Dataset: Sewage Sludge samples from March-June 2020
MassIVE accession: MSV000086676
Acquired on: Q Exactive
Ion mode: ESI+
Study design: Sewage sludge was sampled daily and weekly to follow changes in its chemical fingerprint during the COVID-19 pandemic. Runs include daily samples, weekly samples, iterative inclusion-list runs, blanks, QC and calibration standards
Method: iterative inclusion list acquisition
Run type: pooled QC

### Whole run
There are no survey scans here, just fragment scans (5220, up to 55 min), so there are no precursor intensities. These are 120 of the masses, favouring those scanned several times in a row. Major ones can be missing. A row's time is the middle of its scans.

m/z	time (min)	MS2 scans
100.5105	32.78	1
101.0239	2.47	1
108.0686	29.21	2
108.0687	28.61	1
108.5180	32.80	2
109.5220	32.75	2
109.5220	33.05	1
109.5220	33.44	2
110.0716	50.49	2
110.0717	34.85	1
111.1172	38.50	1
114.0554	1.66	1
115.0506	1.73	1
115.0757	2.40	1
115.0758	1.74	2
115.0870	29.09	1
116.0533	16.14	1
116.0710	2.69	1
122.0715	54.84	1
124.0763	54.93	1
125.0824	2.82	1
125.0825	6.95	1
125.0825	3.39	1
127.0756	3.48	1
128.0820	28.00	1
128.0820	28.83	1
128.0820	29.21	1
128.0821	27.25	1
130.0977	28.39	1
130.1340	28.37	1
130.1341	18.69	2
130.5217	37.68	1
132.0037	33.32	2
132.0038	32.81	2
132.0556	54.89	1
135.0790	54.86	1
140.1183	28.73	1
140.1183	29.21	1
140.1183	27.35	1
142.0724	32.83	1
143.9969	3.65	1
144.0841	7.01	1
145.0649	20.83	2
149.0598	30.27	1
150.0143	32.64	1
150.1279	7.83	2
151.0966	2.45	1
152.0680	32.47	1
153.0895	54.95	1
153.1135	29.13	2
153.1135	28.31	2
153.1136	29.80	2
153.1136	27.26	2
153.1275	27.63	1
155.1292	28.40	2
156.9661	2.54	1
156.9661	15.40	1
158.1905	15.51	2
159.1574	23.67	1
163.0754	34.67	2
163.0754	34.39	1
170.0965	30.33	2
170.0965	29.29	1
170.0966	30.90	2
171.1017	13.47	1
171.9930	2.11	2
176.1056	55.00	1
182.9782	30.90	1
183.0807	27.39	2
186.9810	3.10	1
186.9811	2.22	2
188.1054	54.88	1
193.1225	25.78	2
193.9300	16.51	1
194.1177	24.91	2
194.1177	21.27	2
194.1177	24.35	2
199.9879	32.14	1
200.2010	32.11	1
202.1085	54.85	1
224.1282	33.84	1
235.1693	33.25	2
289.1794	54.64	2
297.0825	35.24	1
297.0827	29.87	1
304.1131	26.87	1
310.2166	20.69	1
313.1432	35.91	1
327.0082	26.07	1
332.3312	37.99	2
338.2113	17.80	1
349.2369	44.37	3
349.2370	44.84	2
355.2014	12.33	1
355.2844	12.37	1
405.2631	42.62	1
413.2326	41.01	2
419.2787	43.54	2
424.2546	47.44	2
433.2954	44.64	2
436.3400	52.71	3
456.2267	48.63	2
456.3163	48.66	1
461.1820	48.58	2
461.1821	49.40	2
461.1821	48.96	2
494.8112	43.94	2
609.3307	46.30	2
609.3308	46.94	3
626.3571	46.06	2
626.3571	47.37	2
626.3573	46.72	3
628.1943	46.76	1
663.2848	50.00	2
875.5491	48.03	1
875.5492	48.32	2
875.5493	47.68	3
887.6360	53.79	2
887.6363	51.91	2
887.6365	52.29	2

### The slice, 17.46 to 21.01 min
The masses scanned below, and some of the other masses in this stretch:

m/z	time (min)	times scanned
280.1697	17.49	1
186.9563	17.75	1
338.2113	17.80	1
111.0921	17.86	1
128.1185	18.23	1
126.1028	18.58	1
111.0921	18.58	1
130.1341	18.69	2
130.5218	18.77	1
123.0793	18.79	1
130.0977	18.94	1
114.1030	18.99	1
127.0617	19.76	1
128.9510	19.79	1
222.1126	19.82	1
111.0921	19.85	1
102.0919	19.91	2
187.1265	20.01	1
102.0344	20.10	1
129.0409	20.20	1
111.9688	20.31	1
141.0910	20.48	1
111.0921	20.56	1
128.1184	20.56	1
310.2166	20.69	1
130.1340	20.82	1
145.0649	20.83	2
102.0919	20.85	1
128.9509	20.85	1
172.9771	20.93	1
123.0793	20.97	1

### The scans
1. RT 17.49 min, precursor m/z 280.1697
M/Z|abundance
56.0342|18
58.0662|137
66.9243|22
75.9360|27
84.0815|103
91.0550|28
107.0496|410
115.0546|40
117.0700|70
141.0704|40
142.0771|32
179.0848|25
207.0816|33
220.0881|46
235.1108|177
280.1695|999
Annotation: [M+H]+ of C19H21NO, probably Doxepin, CN(C)CCC=C1c2ccccc2COc2ccccc21. Class: Benzoxepines.
Peak formulas, by exact mass:
  280.1695 = precursor
  207.0816 = C15H11O+ from *C=C1c2ccccc2COc2ccccc21
  141.0704 = C11H9+
  117.0700 = C9H9+
  115.0546 = C9H7+
  107.0496 = C7H7O+
  91.0550 = C7H7+ benzyl/tropylium
  84.0815 = C5H10N+
  58.0662 = C3H8N+ dimethyliminium
Ranked candidates for C19H21NO [M+H]+:
  Doxepin, CN(C)CCC=C1c2ccccc2COc2ccccc21: 0.89
  none of these: 0.11

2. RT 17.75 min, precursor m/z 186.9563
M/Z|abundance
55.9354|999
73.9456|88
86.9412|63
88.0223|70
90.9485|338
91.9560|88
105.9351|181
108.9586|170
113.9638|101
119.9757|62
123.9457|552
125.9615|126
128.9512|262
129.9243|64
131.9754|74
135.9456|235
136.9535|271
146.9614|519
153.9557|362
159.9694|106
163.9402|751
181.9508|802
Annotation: Reads as inorganic or metal-containing ion.

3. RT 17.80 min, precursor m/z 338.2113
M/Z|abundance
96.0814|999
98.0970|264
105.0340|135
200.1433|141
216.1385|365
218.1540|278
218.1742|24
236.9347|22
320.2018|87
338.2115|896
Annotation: Neutral formula C22H27NO2 ([M+H]+); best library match lobeline, SMILES O=C(CC1CCCC(CC(O)c2ccccc2)N1C)c1ccccc1.
Peak formulas, by exact mass:
  338.2115 = precursor
  320.2018 = C22H26NO+ (H2O lost)
  218.1540 = C14H20NO+
  216.1385 = C14H18NO+
  200.1433 = C14H18N+
  105.0340 = C7H5O+ benzoyl
  98.0970 = C6H12N+
  96.0814 = C6H10N+

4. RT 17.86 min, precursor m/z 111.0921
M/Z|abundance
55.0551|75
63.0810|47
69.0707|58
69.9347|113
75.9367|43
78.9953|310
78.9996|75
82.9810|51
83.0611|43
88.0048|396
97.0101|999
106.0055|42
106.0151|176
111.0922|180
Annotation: Best ion formula, uncertain: C6H11N2+. Possibly formed in the source. Much of the strong signal is not assigned to this ion.

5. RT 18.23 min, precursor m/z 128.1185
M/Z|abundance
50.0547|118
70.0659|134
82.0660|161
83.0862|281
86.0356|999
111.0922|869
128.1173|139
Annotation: The ion is C6H14N3+.

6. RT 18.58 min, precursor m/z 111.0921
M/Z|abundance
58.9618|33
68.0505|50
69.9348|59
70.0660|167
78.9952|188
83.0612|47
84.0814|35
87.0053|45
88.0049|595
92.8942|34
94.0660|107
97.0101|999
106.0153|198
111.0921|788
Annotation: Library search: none. No formula scored well. Mass differences fit NH3 to 94.0660. Low-mass fragments fit 94.0660 C6H8N+, 70.0660 C4H8N+.

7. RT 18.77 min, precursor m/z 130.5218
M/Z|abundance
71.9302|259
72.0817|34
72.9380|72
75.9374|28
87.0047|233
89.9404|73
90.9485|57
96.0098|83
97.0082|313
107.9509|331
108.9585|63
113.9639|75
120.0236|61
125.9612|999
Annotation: Reads as inorganic or metal-containing ion.

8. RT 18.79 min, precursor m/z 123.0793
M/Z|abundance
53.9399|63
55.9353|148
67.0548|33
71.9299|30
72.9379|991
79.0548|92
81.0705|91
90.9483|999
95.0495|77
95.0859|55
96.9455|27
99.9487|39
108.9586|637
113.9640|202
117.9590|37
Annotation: Best ion formula, uncertain: C8H11O+. Much of the strong signal is not assigned to this ion.

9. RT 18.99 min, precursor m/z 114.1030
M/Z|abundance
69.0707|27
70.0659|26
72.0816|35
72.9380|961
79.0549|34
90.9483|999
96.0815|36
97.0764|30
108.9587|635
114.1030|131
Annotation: Best ion formula, uncertain: C5H12N3+. Much of the strong signal is not assigned to this ion.

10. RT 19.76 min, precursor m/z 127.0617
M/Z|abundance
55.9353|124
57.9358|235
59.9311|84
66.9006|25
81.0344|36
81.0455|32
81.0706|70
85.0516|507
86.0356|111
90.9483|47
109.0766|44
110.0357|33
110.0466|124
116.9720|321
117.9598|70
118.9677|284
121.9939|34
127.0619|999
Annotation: Best ion formula, uncertain: C4H7N4O+.

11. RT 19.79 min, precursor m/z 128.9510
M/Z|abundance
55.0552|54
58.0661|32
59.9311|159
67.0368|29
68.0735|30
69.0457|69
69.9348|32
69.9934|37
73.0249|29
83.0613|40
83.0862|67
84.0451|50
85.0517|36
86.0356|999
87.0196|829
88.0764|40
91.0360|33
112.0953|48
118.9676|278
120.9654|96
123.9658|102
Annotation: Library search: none. No formula scored well.

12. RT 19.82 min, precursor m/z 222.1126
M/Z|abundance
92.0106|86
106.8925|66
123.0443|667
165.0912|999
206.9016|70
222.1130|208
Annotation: The ion is C12H16NO3+.
Peak formulas, by exact mass:
  222.1130 = precursor
  165.0912 = C10H13O2+ (C2H3NO lost)
  123.0443 = C7H7O2+ (C5H9NO lost)

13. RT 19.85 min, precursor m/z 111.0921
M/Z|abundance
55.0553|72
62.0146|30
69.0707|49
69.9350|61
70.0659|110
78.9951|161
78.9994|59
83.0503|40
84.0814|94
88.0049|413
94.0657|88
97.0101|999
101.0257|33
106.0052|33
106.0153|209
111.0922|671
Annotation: Best ion formula, uncertain: C6H11N2+. Much of the strong signal is not assigned to this ion.

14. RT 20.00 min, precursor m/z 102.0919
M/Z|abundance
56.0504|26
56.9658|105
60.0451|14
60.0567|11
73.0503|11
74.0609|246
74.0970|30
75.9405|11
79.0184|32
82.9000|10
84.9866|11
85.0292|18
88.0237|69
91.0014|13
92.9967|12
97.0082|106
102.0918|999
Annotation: The ion is C5H12NO+.

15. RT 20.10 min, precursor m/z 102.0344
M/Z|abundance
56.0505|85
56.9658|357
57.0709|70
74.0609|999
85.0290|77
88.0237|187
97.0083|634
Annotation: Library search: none. No formula scored well.

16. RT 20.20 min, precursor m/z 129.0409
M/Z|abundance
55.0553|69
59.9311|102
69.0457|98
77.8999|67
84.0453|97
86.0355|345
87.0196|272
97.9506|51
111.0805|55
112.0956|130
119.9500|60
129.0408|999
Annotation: Tentatively Terbuthylazine-TP MT24 (LM1), Nc1nc(O)nc(O)n1 (C3H4N4O2, [M+H]+).

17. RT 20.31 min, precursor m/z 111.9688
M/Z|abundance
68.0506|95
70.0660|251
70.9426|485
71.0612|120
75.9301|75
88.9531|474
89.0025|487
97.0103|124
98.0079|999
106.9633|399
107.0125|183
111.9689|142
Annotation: Reads as inorganic or metal-containing ion. A better scan would help confirm this.

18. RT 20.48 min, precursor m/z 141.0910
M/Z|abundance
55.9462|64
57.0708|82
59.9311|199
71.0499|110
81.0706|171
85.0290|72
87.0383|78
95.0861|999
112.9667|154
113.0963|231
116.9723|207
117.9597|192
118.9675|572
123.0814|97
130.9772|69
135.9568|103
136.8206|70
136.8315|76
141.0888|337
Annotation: Likely formula C8H12O2 ([M+H]+, ion C8H13O2+). A better scan would help confirm this.
Peak formulas, by exact mass:
  123.0814 = C8H11O+ (H2O lost)
  113.0963 = C7H13O+ (CO lost)
  95.0861 = C7H11+ (CH2O2 lost)
  85.0290 = C4H5O2+ (C4H8 lost)
  81.0706 = C6H9+ (C2H4O2 lost)
  71.0499 = C4H7O+ (C4H6O lost)
  57.0708 = C4H9+ (C4H4O2 lost)

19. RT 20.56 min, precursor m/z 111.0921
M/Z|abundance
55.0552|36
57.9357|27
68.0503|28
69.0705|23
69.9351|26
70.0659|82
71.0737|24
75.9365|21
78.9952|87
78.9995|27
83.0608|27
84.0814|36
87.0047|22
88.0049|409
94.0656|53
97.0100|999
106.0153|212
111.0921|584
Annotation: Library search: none. No formula scored well. Low-mass fragments fit 94.0656 C6H8N+, 70.0659 C4H8N+.

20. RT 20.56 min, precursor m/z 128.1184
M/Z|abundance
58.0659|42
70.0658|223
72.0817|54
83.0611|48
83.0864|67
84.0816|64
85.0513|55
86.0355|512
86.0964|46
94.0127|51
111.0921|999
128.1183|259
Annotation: The ion is C6H14N3+.
Peak formulas, by exact mass:
  128.1183 = precursor
  111.0921 = C6H11N2+ (NH3 lost)
  86.0964 = C5H12N+ (CH2N2 lost)
  84.0816 = C5H10N+ (CH4N2 lost)
  83.0611 = C4H7N2+ (C2H7N lost)
  72.0817 = C4H10N+ (C2H4N2 lost)
  70.0658 = C4H8N+ (C2H6N2 lost)
  58.0659 = C3H8N+ (C3H6N2 lost)
Ranked candidates for C6H13N3 [M+H]+:
  3-(3-aminopropylamino)propanenitrile, N#CCCNCCCN: 0.12
  (2-methyl-1,4,5,6-tetrahydropyrimidin-6-yl)methanamine, CC1=NCCC(CN)N1: 0.04
  none of these: 0.84

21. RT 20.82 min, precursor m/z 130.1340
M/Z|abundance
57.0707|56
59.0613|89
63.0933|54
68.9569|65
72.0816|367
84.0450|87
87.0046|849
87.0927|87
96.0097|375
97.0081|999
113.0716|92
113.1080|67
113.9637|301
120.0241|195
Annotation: Best ion formula, uncertain: C6H16N3+. This spectrum alone may not be enough to confirm it. Much of the strong signal is not assigned to this ion.

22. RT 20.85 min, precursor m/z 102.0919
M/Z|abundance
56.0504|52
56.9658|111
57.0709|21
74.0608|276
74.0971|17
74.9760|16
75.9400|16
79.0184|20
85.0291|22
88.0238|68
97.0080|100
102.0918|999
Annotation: Best ion formula, uncertain: C5H12NO+.
Peak formulas, by exact mass:
  102.0918 = precursor
  74.0971 = C4H12N+ (CO lost)
  74.0608 = C3H8NO+ (C2H4 lost)
  57.0709 = C4H9+ (CH3NO lost)
  56.0504 = C3H6N+ (C2H6O lost)

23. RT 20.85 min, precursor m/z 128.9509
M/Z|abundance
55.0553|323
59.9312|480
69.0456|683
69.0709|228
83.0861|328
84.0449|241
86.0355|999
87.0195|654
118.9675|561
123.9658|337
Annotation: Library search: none. No formula scored well.

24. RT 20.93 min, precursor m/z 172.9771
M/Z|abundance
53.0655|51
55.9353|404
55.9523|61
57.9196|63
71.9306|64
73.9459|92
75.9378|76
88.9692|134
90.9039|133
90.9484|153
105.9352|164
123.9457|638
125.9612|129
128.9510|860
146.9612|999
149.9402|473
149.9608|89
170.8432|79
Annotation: Reads as inorganic or metal-containing ion.

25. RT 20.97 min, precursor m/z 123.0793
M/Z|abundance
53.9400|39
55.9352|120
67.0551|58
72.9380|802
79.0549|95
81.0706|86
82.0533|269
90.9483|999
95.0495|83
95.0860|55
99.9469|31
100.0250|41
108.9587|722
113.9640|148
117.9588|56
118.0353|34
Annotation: Best ion formula, uncertain: C8H11O+. Much of the strong signal is not assigned to this ion.

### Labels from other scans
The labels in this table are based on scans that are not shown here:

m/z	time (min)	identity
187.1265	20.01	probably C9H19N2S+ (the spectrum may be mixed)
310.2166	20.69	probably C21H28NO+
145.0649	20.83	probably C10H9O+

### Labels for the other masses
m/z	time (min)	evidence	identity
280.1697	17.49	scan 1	likely Doxepin, C19H21NO [M+H]+
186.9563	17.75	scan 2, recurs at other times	probably an inorganic or metal-containing ion (perhaps background, or a peak's tail)
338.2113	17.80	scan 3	putatively lobeline, C22H27NO2 [M+H]+
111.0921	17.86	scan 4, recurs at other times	tentatively C6H11N2+ (the spectrum may be mixed) (perhaps background, or a peak's tail)
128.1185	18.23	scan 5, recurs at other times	probably C6H14N3+ (perhaps background, or a peak's tail)
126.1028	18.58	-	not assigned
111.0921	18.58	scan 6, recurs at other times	not assigned (perhaps background, or a peak's tail)
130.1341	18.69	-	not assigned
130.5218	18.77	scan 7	probably an inorganic or metal-containing ion
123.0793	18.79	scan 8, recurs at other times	tentatively C8H11O+ (the spectrum may be mixed) (perhaps background, or a peak's tail)
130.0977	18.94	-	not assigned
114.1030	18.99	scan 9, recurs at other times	tentatively C5H12N3+ (the spectrum may be mixed) (perhaps background, or a peak's tail)
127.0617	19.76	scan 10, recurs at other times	tentatively C4H7N4O+ (perhaps background, or a peak's tail)
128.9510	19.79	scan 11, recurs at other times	not assigned (perhaps background, or a peak's tail)
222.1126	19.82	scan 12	C12H16NO3+
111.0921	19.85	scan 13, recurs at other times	tentatively C6H11N2+ (the spectrum may be mixed) (perhaps background, or a peak's tail)
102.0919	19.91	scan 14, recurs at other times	probably C5H12NO+ (perhaps background, or a peak's tail)
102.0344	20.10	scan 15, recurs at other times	not assigned (perhaps background, or a peak's tail)
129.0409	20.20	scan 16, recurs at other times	tentatively Terbuthylazine-TP MT24 (LM1), C3H4N4O2 [M+H]+ (perhaps background, or a peak's tail)
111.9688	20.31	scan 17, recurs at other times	probably an inorganic or metal-containing ion (perhaps background, or a peak's tail)
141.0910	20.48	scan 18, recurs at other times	probably C8H12O2 [M+H]+ (perhaps background, or a peak's tail)
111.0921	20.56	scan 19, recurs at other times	not assigned (perhaps background, or a peak's tail)
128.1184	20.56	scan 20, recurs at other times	C6H14N3+ (perhaps background, or a peak's tail)
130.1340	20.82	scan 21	tentatively C6H16N3+ (the spectrum may be mixed)
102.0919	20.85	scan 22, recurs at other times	tentatively C5H12NO+ (perhaps background, or a peak's tail)
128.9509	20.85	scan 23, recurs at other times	not assigned (perhaps background, or a peak's tail)
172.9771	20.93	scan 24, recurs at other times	probably an inorganic or metal-containing ion (perhaps background, or a peak's tail)
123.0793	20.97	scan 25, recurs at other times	tentatively C8H11O+ (the spectrum may be mixed) (perhaps background, or a peak's tail)